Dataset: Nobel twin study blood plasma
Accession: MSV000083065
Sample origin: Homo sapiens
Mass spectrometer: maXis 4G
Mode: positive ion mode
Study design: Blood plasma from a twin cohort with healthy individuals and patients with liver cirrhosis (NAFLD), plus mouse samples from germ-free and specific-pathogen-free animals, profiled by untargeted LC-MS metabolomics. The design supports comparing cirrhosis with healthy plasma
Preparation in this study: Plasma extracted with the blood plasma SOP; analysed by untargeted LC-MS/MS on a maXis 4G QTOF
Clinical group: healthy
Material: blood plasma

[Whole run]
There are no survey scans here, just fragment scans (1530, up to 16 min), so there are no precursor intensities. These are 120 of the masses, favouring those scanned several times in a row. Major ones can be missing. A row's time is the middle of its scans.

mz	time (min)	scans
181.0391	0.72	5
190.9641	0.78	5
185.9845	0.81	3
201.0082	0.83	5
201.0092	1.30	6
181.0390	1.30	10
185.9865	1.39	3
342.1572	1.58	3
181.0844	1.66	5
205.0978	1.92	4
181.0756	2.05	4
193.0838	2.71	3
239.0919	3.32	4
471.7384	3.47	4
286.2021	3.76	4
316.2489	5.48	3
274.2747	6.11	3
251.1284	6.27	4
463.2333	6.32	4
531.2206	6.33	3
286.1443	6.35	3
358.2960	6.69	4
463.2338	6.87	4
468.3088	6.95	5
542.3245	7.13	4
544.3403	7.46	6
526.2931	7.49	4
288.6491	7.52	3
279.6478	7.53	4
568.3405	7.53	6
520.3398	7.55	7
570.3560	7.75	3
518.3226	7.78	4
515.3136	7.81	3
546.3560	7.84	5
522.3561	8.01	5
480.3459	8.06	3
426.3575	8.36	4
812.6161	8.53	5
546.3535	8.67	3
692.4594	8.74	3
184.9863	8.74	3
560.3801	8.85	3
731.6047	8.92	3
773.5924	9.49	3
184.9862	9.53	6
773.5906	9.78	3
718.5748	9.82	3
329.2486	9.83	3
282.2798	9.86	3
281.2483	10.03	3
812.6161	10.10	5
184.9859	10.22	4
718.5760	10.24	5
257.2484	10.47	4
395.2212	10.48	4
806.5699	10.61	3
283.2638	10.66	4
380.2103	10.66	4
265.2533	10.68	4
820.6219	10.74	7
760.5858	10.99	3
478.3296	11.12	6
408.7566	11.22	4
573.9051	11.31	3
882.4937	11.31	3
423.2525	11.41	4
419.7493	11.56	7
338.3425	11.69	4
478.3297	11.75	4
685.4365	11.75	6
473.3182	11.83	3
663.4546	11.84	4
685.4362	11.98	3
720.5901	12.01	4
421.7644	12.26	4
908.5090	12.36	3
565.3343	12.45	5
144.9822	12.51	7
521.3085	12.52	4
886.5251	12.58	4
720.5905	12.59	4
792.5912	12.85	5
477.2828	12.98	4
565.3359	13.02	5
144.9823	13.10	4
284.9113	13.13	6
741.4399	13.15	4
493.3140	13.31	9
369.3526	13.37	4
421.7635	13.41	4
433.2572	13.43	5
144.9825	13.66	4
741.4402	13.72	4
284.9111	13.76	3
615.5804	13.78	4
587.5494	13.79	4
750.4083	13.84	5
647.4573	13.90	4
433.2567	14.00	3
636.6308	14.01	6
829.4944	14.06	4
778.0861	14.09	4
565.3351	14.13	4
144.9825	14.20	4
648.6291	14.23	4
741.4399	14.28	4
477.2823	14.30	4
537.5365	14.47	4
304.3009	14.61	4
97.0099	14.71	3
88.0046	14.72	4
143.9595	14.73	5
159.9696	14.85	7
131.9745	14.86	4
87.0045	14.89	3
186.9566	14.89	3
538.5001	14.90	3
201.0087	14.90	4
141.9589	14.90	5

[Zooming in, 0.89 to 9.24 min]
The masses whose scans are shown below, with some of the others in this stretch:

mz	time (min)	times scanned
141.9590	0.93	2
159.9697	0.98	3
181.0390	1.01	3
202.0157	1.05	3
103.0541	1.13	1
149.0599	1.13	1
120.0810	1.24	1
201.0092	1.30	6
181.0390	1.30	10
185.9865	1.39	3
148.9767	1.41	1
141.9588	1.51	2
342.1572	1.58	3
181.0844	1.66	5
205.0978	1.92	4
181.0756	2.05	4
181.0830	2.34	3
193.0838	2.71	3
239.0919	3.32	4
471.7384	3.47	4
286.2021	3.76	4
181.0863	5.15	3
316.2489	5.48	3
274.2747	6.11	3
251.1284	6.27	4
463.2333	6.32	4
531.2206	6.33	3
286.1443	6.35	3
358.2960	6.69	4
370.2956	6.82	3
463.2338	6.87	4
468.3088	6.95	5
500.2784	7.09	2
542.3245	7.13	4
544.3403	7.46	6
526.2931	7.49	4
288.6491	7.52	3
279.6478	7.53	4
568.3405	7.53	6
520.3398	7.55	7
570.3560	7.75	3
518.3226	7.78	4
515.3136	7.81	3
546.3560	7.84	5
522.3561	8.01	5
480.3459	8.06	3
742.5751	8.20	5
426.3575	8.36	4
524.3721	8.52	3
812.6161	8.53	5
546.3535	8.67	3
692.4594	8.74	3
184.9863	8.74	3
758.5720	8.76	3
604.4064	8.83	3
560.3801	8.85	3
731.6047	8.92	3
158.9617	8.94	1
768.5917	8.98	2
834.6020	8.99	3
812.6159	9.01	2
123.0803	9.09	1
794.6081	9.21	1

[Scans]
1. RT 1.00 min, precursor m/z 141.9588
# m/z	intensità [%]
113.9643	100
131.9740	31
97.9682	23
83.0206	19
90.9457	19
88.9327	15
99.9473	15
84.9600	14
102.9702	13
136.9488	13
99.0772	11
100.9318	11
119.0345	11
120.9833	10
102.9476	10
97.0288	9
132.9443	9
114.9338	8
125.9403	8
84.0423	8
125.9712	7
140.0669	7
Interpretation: Likely inorganic or metal-containing ion. This scan alone may not settle the call. Confidence 0.78.

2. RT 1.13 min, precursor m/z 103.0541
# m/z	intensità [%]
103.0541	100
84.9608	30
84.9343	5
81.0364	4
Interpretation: Tentative composition C8H7+. Possibly formed in the source.

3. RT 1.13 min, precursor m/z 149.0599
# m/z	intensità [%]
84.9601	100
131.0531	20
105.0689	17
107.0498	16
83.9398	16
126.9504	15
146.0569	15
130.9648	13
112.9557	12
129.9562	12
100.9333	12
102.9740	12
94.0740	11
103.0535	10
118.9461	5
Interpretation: Mass differences fit C2H2O to 107.0498, CH2O2 to 103.0535. The ion is C9H9O2+. This scan alone may not settle the call. Some main peaks are unassigned, so the spectrum may be mixed.

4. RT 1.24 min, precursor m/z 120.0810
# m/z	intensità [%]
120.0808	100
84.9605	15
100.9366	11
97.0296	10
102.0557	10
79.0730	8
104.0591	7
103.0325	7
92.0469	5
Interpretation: The ion is C8H10N+. This scan alone may not settle the call.

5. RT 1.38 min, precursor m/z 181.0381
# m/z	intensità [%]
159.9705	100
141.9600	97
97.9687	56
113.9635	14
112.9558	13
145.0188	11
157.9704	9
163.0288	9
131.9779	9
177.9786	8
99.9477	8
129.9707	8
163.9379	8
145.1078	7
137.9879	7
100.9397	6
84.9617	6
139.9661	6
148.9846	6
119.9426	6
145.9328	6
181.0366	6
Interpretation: Likely inorganic or metal-containing ion. Confidence 0.80.

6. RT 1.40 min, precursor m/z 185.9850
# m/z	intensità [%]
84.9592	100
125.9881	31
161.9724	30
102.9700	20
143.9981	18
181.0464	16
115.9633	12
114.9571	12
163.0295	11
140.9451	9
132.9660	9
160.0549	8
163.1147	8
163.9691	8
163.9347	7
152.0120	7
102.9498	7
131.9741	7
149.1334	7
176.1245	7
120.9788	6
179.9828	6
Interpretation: Formula: undetermined. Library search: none.

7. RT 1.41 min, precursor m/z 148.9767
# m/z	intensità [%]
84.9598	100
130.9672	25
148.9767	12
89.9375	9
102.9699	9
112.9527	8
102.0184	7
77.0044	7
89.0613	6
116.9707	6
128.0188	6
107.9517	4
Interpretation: Probably not a sample metabolite as such: iron adduct ion, FeC2H7NO3+. Confidence 0.96.

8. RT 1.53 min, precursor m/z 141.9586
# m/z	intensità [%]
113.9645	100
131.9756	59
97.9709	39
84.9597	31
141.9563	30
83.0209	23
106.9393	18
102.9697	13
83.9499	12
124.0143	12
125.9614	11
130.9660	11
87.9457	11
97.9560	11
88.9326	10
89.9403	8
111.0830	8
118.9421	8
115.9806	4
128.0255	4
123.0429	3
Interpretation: Likely inorganic or metal-containing ion. Confidence 0.80.

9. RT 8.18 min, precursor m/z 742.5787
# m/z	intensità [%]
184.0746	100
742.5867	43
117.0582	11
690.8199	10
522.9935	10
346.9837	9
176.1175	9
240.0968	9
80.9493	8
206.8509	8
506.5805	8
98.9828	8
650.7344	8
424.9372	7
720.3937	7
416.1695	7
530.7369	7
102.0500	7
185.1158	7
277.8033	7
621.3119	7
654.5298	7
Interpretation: Level 3: PC O-34:3 | C42H80NO7P | [M+H]+.

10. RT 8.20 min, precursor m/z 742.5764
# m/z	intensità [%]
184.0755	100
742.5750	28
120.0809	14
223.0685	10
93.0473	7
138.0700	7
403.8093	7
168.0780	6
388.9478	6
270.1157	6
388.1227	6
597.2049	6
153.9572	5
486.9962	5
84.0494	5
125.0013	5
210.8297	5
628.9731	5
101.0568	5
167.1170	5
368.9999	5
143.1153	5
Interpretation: ether phosphatidylcholine; PC O-34:3; C42H80NO7P; [M+H]+.

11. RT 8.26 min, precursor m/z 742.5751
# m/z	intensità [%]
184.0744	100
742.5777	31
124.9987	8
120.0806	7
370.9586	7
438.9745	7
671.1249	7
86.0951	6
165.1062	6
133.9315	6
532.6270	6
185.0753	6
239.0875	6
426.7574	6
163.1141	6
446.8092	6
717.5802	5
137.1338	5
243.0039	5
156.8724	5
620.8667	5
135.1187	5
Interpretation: Assigned product ions: 184.0744 C5H15NO4P+, 137.1338 C10H17+, 120.0806 C8H10N+. ether phosphatidylcholine; PC O-34:3; C42H80NO7P; [M+H]+.

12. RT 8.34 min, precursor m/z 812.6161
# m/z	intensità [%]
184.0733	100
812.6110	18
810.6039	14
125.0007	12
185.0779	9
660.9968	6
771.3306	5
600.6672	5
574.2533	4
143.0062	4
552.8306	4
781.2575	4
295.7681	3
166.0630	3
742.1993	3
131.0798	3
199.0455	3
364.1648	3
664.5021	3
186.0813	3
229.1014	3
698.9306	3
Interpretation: PC 38:3, C46H86NO8P, [M+H]+; phosphatidylcholine by its class-specific fragments.

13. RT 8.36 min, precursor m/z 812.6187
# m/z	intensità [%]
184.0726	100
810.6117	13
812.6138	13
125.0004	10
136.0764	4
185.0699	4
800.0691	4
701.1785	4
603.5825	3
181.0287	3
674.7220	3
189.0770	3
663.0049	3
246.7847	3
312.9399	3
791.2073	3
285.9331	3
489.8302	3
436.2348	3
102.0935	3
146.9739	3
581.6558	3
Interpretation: PC 38:3, C46H86NO8P, [M+H]+; phosphatidylcholine by its class-specific fragments.

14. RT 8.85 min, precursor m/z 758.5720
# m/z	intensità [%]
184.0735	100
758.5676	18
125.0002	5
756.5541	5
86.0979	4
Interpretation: Level 3: PC 34:2 | C42H80NO8P | [M+H]+.

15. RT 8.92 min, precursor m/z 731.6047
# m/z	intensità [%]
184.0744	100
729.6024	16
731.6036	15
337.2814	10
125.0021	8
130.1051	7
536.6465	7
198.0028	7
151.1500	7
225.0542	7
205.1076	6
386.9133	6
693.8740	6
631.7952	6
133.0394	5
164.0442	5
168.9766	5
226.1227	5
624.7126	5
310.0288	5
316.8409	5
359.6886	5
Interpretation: Fragments: 226.1227 C15H16NO+, 184.0744 C5H15NO4P+, 133.0394 C7H5N2O+. sphingomyelin; SM 36:1;O2; C41H83N2O6P; [M+H]+.

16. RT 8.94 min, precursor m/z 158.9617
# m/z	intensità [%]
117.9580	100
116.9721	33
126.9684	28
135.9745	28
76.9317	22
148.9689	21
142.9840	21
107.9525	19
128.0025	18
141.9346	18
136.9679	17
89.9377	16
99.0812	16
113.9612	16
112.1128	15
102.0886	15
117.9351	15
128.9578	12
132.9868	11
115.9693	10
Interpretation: Mass differences fit NH3 to 141.9346. Formula: undetermined. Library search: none.

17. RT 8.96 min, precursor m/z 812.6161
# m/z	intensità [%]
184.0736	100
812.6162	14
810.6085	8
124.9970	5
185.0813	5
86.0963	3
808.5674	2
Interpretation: Level 3: PC 38:3 | C46H86NO8P | [M+H]+.

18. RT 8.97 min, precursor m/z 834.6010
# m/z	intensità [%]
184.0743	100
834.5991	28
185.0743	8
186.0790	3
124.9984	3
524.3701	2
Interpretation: PC 40:6, C48H84NO8P, [M+H]+; phosphatidylcholine by its class-specific fragments.

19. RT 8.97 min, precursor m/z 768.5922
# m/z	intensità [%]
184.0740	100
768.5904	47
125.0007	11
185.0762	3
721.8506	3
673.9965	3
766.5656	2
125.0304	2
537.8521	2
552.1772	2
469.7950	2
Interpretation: [M+H]+ of PC O-36:4, C44H82NO7P (rule-based lipid annotation).

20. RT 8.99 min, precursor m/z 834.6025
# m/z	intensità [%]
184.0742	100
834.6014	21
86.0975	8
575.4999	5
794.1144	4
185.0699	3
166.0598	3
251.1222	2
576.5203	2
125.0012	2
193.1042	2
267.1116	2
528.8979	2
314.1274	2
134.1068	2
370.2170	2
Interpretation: The ion is C46H86NNaO8P+. Confidence 0.91. Likely class: Glycerophospholipids. This ion alone may not settle the call.

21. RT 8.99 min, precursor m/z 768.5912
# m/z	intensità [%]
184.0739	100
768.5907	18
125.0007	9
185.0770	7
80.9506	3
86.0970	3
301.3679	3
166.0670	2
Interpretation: Assigned product ions: 184.0739 C5H15NO4P+, 125.0007 C2H6O4P+. Level 3: PC O-36:4 | C44H82NO7P | [M+H]+. Only the total of carbons and double bonds is known.

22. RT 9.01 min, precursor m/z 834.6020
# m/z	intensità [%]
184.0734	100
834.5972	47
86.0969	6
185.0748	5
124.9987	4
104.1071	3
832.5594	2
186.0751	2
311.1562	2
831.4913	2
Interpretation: Fragment formulas: 184.0734 C5H15NO4P+, 86.0969 C5H12N+. Fragments are those of a phosphatidylcholine. Mass fits PC 40:6, C48H84NO8P, as [M+H]+.

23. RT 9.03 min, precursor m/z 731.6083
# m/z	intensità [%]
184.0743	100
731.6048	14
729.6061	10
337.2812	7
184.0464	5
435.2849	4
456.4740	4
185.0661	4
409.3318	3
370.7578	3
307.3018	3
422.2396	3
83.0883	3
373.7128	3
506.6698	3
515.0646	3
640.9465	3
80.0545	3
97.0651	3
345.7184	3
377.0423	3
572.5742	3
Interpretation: sphingomyelin; SM 36:1;O2; C41H83N2O6P; [M+H]+.

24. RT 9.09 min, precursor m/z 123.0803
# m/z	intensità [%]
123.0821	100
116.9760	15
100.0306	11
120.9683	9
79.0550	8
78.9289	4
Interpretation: Ion C8H11O+, likely [M+H]+ of C8H10O; structure open.

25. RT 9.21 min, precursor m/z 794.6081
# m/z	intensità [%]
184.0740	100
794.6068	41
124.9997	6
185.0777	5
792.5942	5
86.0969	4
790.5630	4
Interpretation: Lipid: PC O-38:5 (C46H84NO7P, [M+H]+).

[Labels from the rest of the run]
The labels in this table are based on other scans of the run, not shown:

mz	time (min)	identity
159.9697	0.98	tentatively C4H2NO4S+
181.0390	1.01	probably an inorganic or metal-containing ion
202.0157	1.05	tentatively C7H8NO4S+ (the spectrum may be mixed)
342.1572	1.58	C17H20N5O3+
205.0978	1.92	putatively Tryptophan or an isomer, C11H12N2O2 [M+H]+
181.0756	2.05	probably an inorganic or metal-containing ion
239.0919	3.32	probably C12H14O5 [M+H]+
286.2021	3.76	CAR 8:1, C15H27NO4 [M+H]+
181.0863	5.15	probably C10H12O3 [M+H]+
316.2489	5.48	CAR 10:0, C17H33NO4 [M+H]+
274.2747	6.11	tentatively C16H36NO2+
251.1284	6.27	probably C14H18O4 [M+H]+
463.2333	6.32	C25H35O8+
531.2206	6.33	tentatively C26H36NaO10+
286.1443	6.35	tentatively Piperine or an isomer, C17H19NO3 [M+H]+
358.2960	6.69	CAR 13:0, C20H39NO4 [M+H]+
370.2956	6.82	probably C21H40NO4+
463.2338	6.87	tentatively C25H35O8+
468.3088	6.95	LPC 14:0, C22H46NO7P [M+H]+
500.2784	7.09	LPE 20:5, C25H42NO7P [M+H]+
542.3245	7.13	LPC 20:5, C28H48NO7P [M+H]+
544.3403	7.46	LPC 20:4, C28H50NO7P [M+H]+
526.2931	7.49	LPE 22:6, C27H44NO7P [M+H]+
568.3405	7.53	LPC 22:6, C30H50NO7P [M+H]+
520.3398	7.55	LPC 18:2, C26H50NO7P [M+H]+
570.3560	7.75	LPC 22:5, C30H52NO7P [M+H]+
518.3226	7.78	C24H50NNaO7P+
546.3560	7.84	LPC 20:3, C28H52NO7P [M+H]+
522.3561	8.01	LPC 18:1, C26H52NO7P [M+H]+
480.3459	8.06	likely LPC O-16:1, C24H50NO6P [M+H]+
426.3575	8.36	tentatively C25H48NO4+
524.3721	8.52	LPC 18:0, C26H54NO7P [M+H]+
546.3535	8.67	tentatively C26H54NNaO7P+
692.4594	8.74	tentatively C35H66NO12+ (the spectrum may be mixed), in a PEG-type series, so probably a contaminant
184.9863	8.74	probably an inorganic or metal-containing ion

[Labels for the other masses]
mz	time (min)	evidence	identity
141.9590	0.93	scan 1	probably an inorganic or metal-containing ion
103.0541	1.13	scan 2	tentatively C8H7+
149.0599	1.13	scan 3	probably C9H9O2+ (the spectrum may be mixed)
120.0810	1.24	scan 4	probably C8H10N+
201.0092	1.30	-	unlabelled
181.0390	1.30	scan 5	probably an inorganic or metal-containing ion
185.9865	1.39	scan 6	unlabelled
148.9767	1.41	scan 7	probably an iron adduct ion
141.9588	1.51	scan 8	probably an inorganic or metal-containing ion
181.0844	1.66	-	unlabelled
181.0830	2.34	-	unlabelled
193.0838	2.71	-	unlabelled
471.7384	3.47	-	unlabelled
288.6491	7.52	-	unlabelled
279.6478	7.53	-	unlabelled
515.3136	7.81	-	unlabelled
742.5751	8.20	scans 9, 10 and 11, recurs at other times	PC O-34:3, C42H80NO7P [M+H]+ (perhaps background, or a peak's tail)
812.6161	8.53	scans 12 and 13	PC 38:3, C46H86NO8P [M+H]+
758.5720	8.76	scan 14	PC 34:2, C42H80NO8P [M+H]+
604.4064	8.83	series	probably an ethoxylated polymer, in a series 44.026 Da apart in neutral mass
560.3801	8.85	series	probably an ethoxylated polymer, in a series 44.026 Da apart in neutral mass
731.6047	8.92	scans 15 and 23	SM 36:1;O2, C41H83N2O6P [M+H]+
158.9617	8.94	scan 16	unlabelled
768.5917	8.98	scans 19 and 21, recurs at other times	PC O-36:4, C44H82NO7P [M+H]+ (perhaps background, or a peak's tail)
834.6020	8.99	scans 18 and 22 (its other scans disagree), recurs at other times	PC 40:6, C48H84NO8P [M+H]+ (perhaps background, or a peak's tail)
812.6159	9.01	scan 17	PC 38:3, C46H86NO8P [M+H]+
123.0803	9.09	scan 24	probably C8H10O [M+H]+
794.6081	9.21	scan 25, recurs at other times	PC O-38:5, C46H84NO7P [M+H]+ (perhaps background, or a peak's tail)